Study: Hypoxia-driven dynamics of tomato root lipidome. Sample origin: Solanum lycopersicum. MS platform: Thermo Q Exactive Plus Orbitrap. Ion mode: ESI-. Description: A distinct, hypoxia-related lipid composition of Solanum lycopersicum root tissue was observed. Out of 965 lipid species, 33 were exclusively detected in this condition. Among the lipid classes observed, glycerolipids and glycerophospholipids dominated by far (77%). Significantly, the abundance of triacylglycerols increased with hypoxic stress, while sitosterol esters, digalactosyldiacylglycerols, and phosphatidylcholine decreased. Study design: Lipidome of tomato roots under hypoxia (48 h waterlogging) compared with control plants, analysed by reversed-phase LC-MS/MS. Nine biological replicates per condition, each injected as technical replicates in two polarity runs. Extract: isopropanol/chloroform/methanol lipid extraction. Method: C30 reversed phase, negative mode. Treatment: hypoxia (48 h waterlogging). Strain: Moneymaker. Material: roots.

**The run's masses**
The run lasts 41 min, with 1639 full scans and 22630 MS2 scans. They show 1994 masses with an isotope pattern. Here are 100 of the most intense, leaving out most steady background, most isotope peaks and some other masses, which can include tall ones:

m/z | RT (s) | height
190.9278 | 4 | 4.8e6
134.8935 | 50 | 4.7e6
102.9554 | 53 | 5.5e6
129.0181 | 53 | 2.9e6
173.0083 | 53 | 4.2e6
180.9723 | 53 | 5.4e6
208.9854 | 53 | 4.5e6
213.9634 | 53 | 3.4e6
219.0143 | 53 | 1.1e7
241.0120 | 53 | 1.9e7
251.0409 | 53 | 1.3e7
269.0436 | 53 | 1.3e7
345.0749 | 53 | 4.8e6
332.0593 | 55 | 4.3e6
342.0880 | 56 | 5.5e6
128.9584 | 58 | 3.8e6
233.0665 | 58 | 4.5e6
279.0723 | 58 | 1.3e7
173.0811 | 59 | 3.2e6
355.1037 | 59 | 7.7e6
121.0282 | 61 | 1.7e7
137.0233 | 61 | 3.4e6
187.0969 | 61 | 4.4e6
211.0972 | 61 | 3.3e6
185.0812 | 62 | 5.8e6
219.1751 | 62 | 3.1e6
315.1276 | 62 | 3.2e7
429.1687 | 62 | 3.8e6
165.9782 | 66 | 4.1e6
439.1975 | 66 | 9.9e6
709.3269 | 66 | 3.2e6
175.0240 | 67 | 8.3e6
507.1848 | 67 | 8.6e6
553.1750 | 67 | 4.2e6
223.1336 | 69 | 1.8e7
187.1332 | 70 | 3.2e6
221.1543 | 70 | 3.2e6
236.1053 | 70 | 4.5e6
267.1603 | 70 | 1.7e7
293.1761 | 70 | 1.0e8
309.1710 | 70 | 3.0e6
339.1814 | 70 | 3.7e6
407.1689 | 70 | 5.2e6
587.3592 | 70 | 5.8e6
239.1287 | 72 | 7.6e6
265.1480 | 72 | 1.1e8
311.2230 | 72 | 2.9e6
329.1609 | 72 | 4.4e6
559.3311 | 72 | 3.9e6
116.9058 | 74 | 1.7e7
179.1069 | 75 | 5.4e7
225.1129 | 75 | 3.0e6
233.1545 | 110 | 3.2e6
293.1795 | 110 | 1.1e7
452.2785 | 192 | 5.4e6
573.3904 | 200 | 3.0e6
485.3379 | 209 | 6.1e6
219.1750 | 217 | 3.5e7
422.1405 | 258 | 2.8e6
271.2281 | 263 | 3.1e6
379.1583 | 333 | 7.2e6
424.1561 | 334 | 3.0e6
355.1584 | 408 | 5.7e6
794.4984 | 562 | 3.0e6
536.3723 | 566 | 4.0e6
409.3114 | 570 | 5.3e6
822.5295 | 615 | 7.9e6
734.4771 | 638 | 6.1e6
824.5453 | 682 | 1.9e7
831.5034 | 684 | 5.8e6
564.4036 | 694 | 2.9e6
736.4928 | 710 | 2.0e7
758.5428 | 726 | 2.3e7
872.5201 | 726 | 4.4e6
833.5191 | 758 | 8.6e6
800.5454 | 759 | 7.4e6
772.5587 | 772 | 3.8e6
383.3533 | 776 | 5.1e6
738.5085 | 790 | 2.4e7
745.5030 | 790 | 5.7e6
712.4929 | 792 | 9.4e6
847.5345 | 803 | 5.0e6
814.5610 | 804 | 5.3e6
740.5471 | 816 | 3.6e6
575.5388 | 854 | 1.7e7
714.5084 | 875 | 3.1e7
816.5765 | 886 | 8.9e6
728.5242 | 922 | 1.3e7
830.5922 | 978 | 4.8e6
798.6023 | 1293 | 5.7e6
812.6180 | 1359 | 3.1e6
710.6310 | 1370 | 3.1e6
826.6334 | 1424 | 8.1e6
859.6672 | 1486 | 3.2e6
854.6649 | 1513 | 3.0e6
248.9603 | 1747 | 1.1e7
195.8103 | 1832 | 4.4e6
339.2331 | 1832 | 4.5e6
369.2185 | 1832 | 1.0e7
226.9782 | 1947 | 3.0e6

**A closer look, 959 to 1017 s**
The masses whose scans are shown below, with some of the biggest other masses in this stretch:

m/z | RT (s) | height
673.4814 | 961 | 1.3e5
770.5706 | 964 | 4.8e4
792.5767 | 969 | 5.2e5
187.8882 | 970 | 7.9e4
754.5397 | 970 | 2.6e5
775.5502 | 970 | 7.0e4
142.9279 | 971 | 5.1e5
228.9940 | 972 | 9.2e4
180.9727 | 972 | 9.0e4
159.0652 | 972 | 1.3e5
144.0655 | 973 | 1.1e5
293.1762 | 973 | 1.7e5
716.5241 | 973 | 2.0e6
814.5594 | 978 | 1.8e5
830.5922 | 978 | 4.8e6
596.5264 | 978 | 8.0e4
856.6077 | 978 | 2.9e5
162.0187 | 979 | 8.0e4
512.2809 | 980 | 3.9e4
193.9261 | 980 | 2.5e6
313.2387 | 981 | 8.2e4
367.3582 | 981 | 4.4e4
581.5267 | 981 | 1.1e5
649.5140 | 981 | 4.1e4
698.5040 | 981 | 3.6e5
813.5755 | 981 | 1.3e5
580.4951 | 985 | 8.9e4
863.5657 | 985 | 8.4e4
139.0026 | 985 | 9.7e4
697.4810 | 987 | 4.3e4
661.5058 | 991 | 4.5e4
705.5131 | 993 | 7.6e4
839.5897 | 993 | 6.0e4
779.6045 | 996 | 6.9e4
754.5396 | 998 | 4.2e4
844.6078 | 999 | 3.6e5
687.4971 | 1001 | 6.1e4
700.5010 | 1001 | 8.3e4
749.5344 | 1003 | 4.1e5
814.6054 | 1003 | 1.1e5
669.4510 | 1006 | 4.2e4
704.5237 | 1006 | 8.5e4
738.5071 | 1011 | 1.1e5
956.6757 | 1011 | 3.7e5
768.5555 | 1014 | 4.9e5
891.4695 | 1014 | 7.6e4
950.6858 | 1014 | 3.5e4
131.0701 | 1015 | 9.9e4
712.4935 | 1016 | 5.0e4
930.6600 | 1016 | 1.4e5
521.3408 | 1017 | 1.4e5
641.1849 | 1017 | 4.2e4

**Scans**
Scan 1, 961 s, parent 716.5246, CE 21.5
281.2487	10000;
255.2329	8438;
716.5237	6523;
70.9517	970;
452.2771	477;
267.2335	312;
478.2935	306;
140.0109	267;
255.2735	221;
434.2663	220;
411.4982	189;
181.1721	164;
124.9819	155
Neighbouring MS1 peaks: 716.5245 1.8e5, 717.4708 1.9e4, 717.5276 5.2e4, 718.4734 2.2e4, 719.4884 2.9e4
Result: Level 3: PE 16:0_18:1 | C39H76NO8P | [M-H]-.
Assigned peaks:
- 716.5237 precursor
- 452.2771 C21H43NO7P-
- 281.2487 C18H33O2-
- 255.2329 C16H31O2-

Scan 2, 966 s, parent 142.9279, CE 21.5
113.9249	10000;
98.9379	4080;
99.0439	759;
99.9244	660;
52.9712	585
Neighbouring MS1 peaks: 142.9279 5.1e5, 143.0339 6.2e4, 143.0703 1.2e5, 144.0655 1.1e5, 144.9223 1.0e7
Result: Likely inorganic or metal-containing ion.

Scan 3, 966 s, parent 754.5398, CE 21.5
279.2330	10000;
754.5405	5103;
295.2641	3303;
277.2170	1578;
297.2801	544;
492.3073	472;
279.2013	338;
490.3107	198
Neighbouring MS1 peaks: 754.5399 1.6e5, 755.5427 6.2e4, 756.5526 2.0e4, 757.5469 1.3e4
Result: Likely formula C42H78NO8P ([M-H]-, ion C42H77NO8P-). Class: Glycerophospholipids.
Assigned peaks:
- 754.5405 precursor
- 297.2801 C19H37O2-
- 295.2641 C19H35O2-
- 279.2330 C18H31O2-
- 277.2170 C18H29O2-

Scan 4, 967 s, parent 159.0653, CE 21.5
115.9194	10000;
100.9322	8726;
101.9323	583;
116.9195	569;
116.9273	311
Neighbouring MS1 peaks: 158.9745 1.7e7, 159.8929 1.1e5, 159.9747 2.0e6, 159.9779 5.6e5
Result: Likely inorganic or metal-containing ion. The spectrum may be mixed.

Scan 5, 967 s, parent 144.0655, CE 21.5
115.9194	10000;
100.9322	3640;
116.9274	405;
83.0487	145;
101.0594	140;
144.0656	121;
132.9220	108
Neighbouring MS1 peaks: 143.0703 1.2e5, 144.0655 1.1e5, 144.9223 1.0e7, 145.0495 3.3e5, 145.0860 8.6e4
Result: Likely inorganic or metal-containing ion.

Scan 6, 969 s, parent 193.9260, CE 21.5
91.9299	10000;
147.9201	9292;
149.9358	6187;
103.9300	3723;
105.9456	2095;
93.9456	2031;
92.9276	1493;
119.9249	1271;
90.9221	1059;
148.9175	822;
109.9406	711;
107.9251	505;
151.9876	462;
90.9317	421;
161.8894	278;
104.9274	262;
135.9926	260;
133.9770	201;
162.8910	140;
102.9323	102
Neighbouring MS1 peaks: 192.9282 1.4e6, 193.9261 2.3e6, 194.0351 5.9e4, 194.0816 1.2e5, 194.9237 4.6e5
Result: Likely inorganic or metal-containing ion.

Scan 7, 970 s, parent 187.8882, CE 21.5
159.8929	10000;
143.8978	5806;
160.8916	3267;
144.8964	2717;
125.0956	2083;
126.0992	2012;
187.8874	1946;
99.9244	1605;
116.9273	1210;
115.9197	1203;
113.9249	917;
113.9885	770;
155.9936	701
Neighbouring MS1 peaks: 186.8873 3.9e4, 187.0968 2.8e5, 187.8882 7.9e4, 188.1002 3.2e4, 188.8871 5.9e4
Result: Likely inorganic or metal-containing ion. The spectrum may be mixed.

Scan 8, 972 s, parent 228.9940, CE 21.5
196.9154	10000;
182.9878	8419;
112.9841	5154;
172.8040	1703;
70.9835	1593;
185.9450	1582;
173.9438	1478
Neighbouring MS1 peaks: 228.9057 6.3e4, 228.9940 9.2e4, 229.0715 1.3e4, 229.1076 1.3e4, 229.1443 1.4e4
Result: Ion formula probably C4H3F6O4-. This ion alone may not settle the call. The spectrum may be mixed.

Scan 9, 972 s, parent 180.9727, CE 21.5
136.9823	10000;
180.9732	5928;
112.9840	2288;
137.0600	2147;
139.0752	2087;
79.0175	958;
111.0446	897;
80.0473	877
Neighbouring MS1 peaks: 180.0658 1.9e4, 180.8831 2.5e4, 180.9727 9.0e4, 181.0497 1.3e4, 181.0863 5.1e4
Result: Likely inorganic or metal-containing ion.

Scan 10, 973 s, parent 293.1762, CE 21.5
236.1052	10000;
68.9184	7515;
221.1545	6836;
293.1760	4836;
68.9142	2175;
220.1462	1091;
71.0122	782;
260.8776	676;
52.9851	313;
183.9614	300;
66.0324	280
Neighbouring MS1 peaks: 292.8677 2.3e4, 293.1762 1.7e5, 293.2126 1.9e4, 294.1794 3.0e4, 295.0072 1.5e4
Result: Likely formula C17H26O4 ([M-H]-, ion C17H25O4-). This scan alone may not settle the call.
Assigned peaks:
- 293.1760 precursor
- 236.1052 C13H16O4-•
- 221.1545 C14H21O2- loss of C3H4O2
- 220.1462 C14H20O2-•

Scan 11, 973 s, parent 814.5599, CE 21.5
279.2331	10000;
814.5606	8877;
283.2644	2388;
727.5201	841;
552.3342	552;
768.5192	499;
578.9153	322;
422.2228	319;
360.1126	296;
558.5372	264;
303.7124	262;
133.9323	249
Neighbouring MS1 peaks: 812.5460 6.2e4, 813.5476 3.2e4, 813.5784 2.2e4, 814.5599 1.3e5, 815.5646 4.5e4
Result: Composition C42H82NNaO10P-; not identified further. This ion alone may not settle the call.
Assigned peaks:
- 814.5606 precursor
- 283.2644 C18H35O2-
- 279.2331 C18H31O2-

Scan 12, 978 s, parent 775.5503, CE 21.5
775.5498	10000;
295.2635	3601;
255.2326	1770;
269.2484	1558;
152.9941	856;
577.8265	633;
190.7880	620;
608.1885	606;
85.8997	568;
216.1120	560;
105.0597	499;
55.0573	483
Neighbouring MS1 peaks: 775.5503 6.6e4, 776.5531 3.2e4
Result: Ion formula probably C42H80O10P-.
Assigned peaks:
- 775.5498 precursor
- 295.2635 C19H35O2-
- 269.2484 C17H33O2-
- 255.2326 C16H31O2-

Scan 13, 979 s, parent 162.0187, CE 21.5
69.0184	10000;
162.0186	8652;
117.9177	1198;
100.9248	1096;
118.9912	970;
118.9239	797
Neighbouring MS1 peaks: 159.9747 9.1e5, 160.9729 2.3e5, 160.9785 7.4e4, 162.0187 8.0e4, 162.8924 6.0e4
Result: Likely inorganic or metal-containing ion. This scan alone may not settle the call.

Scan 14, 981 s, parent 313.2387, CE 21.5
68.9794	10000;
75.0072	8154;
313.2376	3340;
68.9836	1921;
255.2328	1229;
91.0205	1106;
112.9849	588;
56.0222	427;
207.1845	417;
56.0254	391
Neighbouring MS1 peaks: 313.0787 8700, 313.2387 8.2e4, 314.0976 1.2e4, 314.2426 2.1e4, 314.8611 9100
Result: Likely formula C18H34O4 ([M-H]-, ion C18H33O4-). Much of the strong signal is not assigned to this ion.

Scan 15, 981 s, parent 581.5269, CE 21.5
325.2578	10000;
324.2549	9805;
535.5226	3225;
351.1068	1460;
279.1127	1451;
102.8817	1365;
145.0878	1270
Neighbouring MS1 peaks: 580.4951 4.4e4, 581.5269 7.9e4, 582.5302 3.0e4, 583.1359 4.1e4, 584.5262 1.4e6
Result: Ion formula probably C35H69N2O4-. This scan alone may not settle the call.

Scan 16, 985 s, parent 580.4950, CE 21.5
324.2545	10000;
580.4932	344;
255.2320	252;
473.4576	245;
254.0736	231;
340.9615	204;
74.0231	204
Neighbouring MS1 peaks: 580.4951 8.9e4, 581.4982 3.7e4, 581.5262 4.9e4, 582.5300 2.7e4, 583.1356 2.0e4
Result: Composition C35H66NO5-; not identified further.
Assigned peaks:
- 580.4932 precursor
- 324.2545 C19H34NO3-
Candidates for C35H67NO5 [M-H]-, with the chance of each:
- 2-(9-hexadecanoyloxyheptadecanoylamino)acetic acid, CCCCCCCCCCCCCCCC(=O)OC(CCCCCCCC)CCCCCCCC(=O)NCC(=O)O 11%
- none of these 89%

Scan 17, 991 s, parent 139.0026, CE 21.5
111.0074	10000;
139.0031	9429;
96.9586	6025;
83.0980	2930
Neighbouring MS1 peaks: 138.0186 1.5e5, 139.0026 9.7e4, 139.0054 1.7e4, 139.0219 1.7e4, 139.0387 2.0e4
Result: Likely inorganic or metal-containing ion. This scan alone may not settle the call.

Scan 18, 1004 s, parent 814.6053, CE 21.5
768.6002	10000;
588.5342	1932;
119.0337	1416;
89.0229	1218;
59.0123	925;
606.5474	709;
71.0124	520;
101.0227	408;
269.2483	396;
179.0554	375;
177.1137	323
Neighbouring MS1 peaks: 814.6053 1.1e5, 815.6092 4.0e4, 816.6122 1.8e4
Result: Composition C45H84NO11-; not identified further.
Assigned peaks:
- 768.6002 C44H82NO9- loss of CH2O2
- 606.5474 C38H72NO4-

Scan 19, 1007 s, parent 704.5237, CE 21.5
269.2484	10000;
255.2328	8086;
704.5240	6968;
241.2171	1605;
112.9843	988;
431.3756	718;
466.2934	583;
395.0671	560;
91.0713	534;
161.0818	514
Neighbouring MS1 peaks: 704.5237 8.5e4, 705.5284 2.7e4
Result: Composition C38H75NO8P-; not identified further. Class: Glycerophospholipids.
Assigned peaks:
- 704.5240 precursor
- 466.2934 C22H45NO7P-
- 269.2484 C17H33O2-
- 255.2328 C16H31O2-
- 241.2171 C15H29O2-
- 161.0818 C7H13O4-

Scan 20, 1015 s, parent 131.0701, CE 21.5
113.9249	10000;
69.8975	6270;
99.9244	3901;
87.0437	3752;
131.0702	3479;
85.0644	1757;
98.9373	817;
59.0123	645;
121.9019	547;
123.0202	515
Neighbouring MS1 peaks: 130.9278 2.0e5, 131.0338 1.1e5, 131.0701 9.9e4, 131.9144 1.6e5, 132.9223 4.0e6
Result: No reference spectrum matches. No formula scored well. The spectrum may be mixed.

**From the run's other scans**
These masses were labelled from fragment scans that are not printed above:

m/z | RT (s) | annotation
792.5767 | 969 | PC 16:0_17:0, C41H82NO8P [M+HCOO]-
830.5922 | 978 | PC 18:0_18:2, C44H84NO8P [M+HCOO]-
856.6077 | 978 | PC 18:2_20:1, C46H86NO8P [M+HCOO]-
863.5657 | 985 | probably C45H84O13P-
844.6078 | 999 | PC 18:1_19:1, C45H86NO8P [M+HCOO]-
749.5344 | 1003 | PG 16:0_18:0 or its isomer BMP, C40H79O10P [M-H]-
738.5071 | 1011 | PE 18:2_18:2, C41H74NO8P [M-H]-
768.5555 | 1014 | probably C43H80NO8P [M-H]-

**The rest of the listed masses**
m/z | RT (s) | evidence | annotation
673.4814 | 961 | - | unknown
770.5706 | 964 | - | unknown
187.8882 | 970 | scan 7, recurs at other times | probably an inorganic or metal-containing ion (perhaps background, or a peak's tail)
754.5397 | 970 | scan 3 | probably C42H78NO8P [M-H]-
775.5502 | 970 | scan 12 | tentatively C42H80O10P-
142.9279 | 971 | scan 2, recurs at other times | probably an inorganic or metal-containing ion (perhaps background, or a peak's tail)
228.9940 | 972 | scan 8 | tentatively C4H3F6O4- (the spectrum may be mixed)
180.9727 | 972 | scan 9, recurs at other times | probably an inorganic or metal-containing ion (perhaps background, or a peak's tail)
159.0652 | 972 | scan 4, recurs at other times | probably an inorganic or metal-containing ion (perhaps background, or a peak's tail)
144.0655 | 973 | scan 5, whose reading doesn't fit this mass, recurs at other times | unknown (perhaps background, or a peak's tail)
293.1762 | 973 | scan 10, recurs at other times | probably C17H26O4 [M-H]- (perhaps background, or a peak's tail)
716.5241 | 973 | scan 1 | PE 16:0_18:1, C39H76NO8P [M-H]-
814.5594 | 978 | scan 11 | probably C42H82NNaO10P-
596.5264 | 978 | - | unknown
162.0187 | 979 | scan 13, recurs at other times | probably an inorganic or metal-containing ion (perhaps background, or a peak's tail)
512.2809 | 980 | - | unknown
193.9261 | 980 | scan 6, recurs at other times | probably an inorganic or metal-containing ion (perhaps background, or a peak's tail)
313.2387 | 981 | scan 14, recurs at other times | probably C18H34O4 [M-H]- (the spectrum may be mixed) (perhaps background, or a peak's tail)
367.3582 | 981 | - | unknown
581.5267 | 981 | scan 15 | tentatively C35H69N2O4-
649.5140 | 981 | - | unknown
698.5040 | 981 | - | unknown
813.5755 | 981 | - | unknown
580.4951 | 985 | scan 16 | C35H66NO5-
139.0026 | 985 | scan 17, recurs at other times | probably an inorganic or metal-containing ion (perhaps background, or a peak's tail)
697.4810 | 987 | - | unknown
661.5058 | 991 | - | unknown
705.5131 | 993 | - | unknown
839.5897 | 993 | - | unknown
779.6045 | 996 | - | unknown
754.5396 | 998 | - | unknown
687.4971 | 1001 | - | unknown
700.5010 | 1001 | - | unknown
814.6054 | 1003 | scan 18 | C45H84NO11-
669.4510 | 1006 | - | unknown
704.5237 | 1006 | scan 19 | C38H75NO8P-
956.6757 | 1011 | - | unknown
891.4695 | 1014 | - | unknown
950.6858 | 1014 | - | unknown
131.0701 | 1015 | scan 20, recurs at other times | unknown (perhaps background, or a peak's tail)
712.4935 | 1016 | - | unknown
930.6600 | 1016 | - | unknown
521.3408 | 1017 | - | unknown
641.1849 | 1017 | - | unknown